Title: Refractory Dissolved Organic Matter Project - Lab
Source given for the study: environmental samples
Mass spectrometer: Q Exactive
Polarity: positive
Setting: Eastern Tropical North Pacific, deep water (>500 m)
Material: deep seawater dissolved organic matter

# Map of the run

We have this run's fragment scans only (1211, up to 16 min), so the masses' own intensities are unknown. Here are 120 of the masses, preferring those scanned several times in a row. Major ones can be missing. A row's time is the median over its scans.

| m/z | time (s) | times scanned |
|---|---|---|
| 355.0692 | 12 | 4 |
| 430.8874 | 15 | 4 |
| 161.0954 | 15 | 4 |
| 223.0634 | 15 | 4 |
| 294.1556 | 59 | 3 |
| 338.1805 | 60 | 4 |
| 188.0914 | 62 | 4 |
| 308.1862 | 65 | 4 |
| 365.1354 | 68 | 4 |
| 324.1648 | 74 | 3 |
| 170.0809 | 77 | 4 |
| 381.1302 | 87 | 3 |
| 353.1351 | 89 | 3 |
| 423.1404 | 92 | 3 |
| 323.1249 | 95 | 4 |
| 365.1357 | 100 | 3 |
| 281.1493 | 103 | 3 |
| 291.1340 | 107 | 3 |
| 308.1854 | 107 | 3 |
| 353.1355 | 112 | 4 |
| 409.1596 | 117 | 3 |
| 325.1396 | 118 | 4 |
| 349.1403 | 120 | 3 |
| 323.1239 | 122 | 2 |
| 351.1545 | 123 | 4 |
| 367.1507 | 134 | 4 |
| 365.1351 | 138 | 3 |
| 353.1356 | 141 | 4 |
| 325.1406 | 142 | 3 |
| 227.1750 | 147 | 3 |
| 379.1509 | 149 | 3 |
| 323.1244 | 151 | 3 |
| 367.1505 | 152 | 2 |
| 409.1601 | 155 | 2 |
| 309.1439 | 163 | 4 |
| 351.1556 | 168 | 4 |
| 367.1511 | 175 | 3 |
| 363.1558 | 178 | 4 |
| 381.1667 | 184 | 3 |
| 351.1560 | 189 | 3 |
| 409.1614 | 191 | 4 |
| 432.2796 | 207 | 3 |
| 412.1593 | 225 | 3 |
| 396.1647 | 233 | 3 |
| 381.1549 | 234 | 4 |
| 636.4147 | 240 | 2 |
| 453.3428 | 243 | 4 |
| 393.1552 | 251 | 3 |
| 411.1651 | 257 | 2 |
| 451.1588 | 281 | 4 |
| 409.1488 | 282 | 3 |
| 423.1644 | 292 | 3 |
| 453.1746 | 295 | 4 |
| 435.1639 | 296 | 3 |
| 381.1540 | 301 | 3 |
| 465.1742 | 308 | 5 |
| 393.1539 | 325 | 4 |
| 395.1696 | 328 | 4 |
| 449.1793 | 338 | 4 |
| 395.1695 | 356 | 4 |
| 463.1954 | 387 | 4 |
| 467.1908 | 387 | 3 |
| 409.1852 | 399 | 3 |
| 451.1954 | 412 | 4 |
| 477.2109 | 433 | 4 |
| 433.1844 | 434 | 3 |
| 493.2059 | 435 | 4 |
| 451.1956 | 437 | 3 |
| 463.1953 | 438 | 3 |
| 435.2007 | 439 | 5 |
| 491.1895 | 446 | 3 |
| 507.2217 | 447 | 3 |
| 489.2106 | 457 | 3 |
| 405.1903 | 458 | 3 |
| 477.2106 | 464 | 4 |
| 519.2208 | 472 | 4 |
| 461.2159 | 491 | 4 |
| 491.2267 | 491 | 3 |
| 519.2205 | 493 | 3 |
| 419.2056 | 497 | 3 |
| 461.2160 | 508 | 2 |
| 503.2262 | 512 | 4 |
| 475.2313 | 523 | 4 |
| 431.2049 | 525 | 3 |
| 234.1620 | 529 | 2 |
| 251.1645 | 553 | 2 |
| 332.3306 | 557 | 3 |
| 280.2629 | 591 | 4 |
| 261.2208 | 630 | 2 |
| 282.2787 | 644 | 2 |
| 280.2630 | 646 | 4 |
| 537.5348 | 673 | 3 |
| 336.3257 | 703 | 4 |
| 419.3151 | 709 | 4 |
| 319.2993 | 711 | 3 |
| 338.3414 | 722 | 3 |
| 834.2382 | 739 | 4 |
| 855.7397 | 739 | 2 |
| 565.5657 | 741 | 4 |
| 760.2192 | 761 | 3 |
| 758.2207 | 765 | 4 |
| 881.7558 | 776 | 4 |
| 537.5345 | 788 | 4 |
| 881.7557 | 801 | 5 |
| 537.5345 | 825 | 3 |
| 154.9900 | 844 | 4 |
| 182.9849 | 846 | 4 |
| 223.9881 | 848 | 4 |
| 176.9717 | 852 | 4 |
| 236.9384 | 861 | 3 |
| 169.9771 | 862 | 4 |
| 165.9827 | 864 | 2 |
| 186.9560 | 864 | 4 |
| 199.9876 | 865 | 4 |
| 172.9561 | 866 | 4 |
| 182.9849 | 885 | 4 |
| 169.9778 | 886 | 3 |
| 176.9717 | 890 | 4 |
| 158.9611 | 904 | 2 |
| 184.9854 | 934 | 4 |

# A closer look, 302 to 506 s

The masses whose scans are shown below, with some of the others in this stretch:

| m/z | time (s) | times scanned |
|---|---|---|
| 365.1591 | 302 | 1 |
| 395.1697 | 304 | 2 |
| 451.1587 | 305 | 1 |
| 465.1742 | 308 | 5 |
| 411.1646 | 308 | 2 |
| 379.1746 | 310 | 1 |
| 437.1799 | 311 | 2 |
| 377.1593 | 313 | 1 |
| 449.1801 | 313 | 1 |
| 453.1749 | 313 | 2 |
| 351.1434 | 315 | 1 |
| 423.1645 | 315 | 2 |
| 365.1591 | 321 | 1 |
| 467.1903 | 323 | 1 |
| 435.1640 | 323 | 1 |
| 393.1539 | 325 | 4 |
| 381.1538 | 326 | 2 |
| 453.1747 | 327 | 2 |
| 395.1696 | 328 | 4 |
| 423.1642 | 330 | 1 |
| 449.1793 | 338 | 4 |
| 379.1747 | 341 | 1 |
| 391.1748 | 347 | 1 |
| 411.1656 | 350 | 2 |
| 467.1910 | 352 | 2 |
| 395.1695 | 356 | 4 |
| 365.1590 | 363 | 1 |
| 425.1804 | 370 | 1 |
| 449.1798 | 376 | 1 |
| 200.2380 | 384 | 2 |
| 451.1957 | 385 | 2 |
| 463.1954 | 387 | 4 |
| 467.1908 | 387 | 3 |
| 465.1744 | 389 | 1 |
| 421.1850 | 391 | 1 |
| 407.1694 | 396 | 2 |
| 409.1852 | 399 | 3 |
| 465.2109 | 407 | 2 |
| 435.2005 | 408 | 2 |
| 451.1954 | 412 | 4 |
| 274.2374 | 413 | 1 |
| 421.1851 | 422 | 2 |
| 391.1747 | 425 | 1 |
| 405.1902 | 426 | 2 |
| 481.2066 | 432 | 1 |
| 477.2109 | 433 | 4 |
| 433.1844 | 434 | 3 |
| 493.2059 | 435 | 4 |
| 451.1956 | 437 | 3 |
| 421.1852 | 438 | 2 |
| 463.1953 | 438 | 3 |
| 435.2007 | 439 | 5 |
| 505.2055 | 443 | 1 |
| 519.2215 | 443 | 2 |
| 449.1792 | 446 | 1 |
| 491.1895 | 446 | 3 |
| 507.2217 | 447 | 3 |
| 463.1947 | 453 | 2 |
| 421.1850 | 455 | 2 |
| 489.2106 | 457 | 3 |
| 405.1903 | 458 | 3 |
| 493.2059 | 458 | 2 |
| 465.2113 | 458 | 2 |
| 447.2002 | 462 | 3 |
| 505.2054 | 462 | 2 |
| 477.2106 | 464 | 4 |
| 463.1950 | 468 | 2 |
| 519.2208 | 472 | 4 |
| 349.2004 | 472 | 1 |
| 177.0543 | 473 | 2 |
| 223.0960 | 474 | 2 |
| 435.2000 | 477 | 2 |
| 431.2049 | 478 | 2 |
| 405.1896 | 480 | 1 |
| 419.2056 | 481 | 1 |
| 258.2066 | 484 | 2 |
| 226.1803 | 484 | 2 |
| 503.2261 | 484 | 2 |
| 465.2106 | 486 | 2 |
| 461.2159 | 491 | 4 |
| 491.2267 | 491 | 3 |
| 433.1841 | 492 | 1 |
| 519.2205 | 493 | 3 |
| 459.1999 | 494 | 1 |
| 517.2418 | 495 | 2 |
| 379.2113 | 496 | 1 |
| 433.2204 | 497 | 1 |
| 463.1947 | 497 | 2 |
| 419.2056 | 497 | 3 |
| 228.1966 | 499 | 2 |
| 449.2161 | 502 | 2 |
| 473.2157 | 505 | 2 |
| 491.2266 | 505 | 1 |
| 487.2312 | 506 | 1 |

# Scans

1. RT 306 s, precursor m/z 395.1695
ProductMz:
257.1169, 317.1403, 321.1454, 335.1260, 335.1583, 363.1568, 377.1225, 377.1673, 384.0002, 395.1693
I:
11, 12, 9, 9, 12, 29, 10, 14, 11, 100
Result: Ion formula C20H27O8+; adduct and structure open. This scan alone may not settle the call.

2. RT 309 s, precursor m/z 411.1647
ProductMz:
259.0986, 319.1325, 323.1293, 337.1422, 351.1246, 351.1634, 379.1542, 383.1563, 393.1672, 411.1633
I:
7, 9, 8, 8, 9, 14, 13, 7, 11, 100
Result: Ion formula C20H27O9+; adduct and structure open. This scan alone may not settle the call.

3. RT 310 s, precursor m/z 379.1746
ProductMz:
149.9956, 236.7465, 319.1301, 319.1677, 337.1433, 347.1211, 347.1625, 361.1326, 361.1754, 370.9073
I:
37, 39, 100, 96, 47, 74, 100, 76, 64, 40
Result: Ion formula C20H27O7+; adduct and structure open. This scan alone may not settle the call.

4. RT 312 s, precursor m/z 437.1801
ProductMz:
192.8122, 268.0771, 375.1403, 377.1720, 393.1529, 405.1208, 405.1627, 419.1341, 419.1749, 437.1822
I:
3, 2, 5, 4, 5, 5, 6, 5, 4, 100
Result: Ion formula C22H29O9+; adduct and structure open. This scan alone may not settle the call.

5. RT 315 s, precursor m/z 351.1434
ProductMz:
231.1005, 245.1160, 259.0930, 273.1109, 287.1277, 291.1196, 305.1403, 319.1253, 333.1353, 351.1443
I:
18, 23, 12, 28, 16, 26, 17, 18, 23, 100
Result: Likely formula C18H22O7 ([M+H]+, ion C18H23O7+). Estimated probability 0.88.
Fragment ions:
m/z 351.1443 C18H23O7+ (precursor)
m/z 287.1277 C17H19O4+ loss of CH2O2 + H2O
m/z 273.1109 C16H17O4+ loss of C2H6O3
m/z 245.1160 C15H17O3+
m/z 231.1005 C14H15O3+

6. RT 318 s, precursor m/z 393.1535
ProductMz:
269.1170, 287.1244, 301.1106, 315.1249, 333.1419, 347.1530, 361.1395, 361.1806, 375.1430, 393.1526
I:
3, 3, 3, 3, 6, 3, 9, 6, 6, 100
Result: Ion formula C20H25O8+; adduct and structure open. This scan alone may not settle the call.

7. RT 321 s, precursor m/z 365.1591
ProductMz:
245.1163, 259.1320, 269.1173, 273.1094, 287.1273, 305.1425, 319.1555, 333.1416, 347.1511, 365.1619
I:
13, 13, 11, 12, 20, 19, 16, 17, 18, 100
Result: No confident formula. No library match.

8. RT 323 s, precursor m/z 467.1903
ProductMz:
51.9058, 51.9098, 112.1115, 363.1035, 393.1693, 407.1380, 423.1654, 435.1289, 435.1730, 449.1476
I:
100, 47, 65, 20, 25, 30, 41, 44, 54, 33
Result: Tentative composition C23H31O10+. This scan alone may not settle the call.

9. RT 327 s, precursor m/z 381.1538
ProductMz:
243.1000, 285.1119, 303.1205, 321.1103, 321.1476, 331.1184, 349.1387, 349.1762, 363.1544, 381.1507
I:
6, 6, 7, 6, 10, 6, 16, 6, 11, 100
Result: Ion formula C19H25O8+; adduct and structure open. This scan alone may not settle the call.

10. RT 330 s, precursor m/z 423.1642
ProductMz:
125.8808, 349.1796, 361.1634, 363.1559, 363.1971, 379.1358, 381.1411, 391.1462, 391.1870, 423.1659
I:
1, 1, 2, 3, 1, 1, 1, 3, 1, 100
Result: Ion formula C21H27O9+; adduct and structure open. This scan alone may not settle the call.

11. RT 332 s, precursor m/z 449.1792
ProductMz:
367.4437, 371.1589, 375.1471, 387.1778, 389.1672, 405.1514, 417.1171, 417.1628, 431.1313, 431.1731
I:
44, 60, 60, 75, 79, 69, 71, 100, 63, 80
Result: Ion formula C23H29O9+; adduct and structure open. This scan alone may not settle the call.

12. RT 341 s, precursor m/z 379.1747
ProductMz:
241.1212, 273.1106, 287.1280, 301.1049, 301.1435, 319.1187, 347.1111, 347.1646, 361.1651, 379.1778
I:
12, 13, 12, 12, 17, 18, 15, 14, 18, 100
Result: Ion formula C20H27O7+; adduct and structure open.

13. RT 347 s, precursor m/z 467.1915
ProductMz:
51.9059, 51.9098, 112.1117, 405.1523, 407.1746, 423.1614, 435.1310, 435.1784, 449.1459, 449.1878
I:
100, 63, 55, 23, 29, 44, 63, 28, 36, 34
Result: Tentative composition C23H31O10+. This scan alone may not settle the call.

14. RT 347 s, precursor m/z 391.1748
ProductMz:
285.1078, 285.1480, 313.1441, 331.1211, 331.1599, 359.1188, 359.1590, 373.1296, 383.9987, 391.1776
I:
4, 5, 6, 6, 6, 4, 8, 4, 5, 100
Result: No confident formula. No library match.

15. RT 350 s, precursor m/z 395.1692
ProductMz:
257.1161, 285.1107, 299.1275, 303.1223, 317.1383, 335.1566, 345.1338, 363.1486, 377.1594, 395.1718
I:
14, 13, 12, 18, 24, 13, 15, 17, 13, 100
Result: No confident formula. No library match.

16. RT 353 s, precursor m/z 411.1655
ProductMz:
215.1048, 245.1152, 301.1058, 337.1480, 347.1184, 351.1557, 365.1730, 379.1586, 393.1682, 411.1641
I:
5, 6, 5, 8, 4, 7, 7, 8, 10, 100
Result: Tentative composition C20H27O9+. This scan alone may not settle the call.

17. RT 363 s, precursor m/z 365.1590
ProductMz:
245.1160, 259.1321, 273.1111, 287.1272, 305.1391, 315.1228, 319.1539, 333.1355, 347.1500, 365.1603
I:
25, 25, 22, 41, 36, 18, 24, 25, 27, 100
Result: Likely formula C19H24O7 ([M+H]+, ion C19H25O7+). Estimated probability 0.94.
Fragment ions:
m/z 365.1603 C19H25O7+ (precursor)
m/z 287.1272 C17H19O4+ loss of C2H6O3
m/z 273.1111 C16H17O4+ loss of C3H8O3
m/z 259.1321 C16H19O3+
m/z 245.1160 C15H17O3+

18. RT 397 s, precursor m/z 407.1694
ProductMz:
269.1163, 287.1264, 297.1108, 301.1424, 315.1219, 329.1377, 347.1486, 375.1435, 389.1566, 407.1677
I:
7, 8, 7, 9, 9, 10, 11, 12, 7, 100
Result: Likely formula C21H26O8 ([M+H]+, ion C21H27O8+). Estimated probability 0.86.
Fragment ions:
m/z 407.1677 C21H27O8+ (precursor)
m/z 375.1435 C20H23O7+ loss of CH4O
m/z 347.1486 C19H23O6+ loss of C2H4O2
m/z 329.1377 C19H21O5+ loss of C2H6O3
m/z 315.1219 C18H19O5+ loss of C3H8O3
m/z 301.1424 C18H21O4+
m/z 297.1108 C18H17O4+
m/z 287.1264 C17H19O4+
m/z 269.1163 C17H17O3+

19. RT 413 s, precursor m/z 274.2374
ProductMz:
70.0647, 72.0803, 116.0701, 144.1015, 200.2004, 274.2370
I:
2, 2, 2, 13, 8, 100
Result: Ion formula C15H32NO3+; adduct and structure open. Estimated probability 0.99. Likely class: Carboxylic acids and derivatives.
Fragment ions:
m/z 274.2370 C15H32NO3+ (precursor)
m/z 200.2004 C12H26NO+ loss of C3H6O2
m/z 144.1015 C7H14NO2+
m/z 116.0701 C5H10NO2+
m/z 72.0803 C4H10N+
m/z 70.0647 C4H8N+

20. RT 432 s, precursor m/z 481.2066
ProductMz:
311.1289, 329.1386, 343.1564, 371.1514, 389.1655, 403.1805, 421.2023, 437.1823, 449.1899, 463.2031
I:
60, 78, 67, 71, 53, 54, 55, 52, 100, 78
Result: Tentative composition C24H33O10+. Another ion of the same compound would help confirm this.

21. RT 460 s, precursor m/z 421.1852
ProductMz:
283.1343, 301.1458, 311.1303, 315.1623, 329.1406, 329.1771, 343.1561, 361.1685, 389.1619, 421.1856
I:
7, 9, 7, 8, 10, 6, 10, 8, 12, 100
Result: Ion formula C22H29O8+; adduct and structure open. This scan alone may not settle the call.

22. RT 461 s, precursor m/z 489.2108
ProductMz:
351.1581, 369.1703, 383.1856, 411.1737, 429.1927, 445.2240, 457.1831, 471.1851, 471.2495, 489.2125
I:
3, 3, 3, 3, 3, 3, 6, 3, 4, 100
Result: Tentative composition C26H33O9+. Estimated probability 0.61.
Fragment ions:
m/z 489.2125 C26H33O9+ (precursor)
m/z 457.1831 C25H29O8+ loss of CH4O
m/z 351.1581 C22H23O4+

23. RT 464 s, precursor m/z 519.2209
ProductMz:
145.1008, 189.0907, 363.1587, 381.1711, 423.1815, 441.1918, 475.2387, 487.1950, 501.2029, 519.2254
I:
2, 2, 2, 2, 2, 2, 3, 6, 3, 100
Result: Small ions: 145.1008 C11H13+. No confident formula. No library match.

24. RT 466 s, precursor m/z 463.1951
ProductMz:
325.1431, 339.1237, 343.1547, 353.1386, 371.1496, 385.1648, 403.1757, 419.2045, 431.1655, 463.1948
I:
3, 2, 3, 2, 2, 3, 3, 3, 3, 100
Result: Ion formula C24H31O9+; adduct and structure open. This scan alone may not settle the call.

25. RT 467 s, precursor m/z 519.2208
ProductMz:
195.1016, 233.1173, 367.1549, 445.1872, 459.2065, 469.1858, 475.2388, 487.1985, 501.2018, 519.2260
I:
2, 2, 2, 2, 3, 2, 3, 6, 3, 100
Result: No confident formula. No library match.

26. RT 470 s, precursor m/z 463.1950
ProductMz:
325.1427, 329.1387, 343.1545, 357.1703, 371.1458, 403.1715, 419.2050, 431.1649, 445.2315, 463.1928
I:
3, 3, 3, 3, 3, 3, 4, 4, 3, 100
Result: Tentative composition C24H31O9+.

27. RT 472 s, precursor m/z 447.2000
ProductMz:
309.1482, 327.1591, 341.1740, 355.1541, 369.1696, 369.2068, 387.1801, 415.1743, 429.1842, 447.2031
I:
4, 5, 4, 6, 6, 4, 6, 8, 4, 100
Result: No confident formula. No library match.

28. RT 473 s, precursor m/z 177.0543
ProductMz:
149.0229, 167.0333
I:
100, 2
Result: [M+H-H2O]+ of C10H10O4; best candidate, uncertain: Monoethyl phthalate, CCOC(=O)c1ccccc1C(=O)O. Estimated probability 0.57.
Possible structures for C10H10O4 [M+H-H2O]+ (probability):
Monoethyl phthalate, CCOC(=O)c1ccccc1C(=O)O (57%)
not listed (43%)
Fragment ions:
m/z 149.0229 C8H5O3+ loss of C2H4

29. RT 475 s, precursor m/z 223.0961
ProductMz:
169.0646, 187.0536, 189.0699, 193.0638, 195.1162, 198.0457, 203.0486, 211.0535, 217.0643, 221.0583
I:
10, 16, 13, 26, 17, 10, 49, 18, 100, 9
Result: Ion formula C12H15O4+; adduct and structure open. This scan alone may not settle the call.

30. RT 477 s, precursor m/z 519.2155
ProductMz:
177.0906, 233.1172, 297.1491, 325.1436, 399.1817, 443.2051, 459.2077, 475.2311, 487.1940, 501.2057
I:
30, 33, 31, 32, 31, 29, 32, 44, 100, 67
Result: No confident formula. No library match.

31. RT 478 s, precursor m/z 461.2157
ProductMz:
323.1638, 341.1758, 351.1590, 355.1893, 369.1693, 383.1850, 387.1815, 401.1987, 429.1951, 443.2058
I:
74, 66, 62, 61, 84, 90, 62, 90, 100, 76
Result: Tentative composition C25H33O8+. Estimated probability 0.58.
Fragment ions:
m/z 443.2058 C25H31O7+ loss of H2O
m/z 383.1850 C23H27O5+ loss of C2H6O3
m/z 369.1693 C22H25O5+ loss of C3H8O3
m/z 355.1893 C22H27O4+
m/z 323.1638 C21H23O3+

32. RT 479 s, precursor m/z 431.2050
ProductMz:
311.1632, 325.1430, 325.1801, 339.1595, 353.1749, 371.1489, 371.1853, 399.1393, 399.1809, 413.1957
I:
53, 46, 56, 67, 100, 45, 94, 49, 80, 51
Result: No confident formula. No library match.

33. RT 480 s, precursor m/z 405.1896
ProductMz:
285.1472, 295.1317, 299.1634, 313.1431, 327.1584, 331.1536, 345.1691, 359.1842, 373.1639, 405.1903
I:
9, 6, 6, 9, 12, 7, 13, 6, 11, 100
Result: Likely formula C22H28O7 ([M+H]+, ion C22H29O7+). Estimated probability 0.89.
Fragment ions:
m/z 405.1903 C22H29O7+ (precursor)
m/z 373.1639 C21H25O6+ loss of CH4O
m/z 359.1842 C21H27O5+ loss of CH2O2
m/z 345.1691 C20H25O5+ loss of C2H4O2
m/z 331.1536 C19H23O5+ loss of C3H6O2
m/z 327.1584 C20H23O4+ loss of C2H6O3
m/z 313.1431 C19H21O4+ loss of C3H8O3
m/z 299.1634 C19H23O3+
m/z 295.1317 C19H19O3+
m/z 285.1472 C18H21O3+

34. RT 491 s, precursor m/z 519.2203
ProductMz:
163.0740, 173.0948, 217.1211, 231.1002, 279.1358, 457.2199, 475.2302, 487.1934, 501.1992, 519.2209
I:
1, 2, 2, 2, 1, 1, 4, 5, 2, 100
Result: Losses from the precursor: CH4O to 487.1934, CO2 to 475.2302. No confident formula. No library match.

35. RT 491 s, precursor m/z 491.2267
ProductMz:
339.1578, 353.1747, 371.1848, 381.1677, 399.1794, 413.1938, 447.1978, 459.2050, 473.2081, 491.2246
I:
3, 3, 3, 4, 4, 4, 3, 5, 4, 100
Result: Tentative composition C26H35O9+. Estimated probability 0.70.
Fragment ions:
m/z 491.2246 C26H35O9+ (precursor)
m/z 413.1938 C24H29O6+ loss of C2H6O3
m/z 399.1794 C23H27O6+ loss of C3H8O3
m/z 381.1677 C23H25O5+
m/z 371.1848 C22H27O5+
m/z 339.1578 C21H23O4+

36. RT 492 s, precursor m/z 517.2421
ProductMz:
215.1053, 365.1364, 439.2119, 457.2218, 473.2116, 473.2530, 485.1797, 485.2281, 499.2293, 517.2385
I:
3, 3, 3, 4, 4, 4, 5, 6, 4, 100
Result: Tentative composition C28H37O9+. This scan alone may not settle the call. Estimated probability 0.75.
Fragment ions:
m/z 517.2385 C28H37O9+ (precursor)
m/z 473.2530 C27H37O7+ loss of CO2
m/z 215.1053 C14H15O2+

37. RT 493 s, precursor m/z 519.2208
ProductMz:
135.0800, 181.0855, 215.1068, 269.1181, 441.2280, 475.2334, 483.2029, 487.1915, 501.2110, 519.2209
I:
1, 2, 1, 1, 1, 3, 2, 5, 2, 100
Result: Small ions: 135.0800 C9H11O+. No confident formula. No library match.

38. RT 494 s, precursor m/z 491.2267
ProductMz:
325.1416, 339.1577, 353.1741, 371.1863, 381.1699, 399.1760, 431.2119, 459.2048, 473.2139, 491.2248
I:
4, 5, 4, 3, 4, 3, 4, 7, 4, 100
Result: Ion formula C26H35O9+; adduct and structure open.

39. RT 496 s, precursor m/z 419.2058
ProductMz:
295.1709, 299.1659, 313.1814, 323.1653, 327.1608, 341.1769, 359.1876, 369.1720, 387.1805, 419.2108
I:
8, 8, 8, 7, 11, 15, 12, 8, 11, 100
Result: No confident formula. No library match.

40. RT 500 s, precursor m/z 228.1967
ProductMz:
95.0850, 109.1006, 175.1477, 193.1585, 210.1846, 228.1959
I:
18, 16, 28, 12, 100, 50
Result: Losses from the precursor: H2O to 210.1846, H2O + NH3 to 193.1585. Small ions: 109.1006 C8H13+, 95.0850 C7H11+. No confident formula. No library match.

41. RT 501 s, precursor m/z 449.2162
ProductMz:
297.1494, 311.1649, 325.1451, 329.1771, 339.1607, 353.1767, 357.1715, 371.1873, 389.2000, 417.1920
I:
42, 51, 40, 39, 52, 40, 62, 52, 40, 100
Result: Ion formula C24H33O8+; adduct and structure open. This scan alone may not settle the call.

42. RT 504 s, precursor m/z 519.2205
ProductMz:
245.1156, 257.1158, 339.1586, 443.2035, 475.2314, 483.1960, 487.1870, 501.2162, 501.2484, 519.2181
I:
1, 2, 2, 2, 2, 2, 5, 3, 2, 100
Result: No confident formula. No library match.

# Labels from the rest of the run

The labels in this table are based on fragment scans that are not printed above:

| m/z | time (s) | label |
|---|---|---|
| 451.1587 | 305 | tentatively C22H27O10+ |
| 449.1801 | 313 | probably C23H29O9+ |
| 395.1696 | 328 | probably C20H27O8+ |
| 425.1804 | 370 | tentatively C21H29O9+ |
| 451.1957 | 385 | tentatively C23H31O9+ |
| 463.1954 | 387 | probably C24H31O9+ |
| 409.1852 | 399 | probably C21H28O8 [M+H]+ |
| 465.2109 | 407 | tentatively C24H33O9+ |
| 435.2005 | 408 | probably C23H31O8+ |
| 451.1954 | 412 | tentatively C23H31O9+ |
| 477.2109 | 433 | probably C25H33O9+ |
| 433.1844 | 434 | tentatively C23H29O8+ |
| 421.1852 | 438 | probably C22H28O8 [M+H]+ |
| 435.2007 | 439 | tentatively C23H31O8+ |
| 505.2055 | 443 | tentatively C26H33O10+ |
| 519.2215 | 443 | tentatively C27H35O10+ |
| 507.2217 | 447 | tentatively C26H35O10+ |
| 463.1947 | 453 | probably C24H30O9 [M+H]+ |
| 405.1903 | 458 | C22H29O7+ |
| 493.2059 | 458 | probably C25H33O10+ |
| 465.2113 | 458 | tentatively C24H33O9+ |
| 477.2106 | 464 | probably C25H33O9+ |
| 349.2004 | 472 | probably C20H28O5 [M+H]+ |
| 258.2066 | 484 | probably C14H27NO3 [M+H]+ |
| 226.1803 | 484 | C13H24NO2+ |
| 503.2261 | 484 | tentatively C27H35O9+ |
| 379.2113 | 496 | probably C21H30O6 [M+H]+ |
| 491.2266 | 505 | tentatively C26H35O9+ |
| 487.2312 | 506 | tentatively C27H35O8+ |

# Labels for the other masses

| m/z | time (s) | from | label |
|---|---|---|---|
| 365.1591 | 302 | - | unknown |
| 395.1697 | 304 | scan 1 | probably C20H27O8+ |
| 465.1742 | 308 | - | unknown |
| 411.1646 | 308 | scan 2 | probably C20H27O9+ |
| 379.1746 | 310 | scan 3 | probably C20H27O7+ |
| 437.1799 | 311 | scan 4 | probably C22H29O9+ |
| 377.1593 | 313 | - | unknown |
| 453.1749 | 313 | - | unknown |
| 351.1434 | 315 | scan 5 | probably C18H22O7 [M+H]+ |
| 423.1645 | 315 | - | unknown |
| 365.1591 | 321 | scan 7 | unknown |
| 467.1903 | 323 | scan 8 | tentatively C23H31O10+ |
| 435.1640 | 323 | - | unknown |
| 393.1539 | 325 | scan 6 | probably C20H25O8+ |
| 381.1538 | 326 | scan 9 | probably C19H25O8+ |
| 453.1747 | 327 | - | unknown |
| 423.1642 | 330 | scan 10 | probably C21H27O9+ |
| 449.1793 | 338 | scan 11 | probably C23H29O9+ |
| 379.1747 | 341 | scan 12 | probably C20H27O7+ |
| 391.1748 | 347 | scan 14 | unknown |
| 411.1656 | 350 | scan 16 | tentatively C20H27O9+ |
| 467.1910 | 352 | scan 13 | tentatively C23H31O10+ |
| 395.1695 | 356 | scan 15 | unknown |
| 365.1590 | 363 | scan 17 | probably C19H24O7 [M+H]+ |
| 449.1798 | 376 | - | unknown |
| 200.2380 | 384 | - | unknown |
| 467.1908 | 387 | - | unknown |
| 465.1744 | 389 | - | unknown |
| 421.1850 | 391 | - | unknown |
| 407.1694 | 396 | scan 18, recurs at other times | probably C21H26O8 [M+H]+ (perhaps background, or a peak's tail) |
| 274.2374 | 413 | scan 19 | C15H32NO3+ |
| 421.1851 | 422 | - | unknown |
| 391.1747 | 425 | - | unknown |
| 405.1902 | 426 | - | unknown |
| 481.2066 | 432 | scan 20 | tentatively C24H33O10+ |
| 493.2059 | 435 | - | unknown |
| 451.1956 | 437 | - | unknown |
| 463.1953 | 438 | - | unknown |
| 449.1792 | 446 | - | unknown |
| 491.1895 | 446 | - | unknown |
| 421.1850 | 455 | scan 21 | probably C22H29O8+ |
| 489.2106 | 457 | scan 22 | tentatively C26H33O9+ |
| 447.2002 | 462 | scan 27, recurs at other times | unknown (perhaps background, or a peak's tail) |
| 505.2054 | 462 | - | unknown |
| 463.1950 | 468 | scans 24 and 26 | probably C24H31O9+ |
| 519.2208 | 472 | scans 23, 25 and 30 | unknown |
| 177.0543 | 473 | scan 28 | tentatively Monoethyl phthalate, C10H10O4 [M+H-H2O]+, usually a lab contaminant |
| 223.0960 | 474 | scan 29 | probably C12H15O4+ |
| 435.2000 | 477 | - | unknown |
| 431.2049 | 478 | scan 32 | unknown |
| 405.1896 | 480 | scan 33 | probably C22H28O7 [M+H]+ |
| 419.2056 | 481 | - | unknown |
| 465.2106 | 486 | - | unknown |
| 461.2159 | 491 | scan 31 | tentatively C25H33O8+ |
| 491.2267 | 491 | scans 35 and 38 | tentatively C26H35O9+ |
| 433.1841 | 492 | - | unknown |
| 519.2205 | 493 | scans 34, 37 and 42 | unknown |
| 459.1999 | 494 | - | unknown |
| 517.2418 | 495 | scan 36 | tentatively C28H37O9+ |
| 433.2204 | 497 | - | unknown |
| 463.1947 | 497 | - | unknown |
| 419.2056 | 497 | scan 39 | unknown |
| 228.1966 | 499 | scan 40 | unknown |
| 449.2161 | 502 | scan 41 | probably C24H33O8+ |
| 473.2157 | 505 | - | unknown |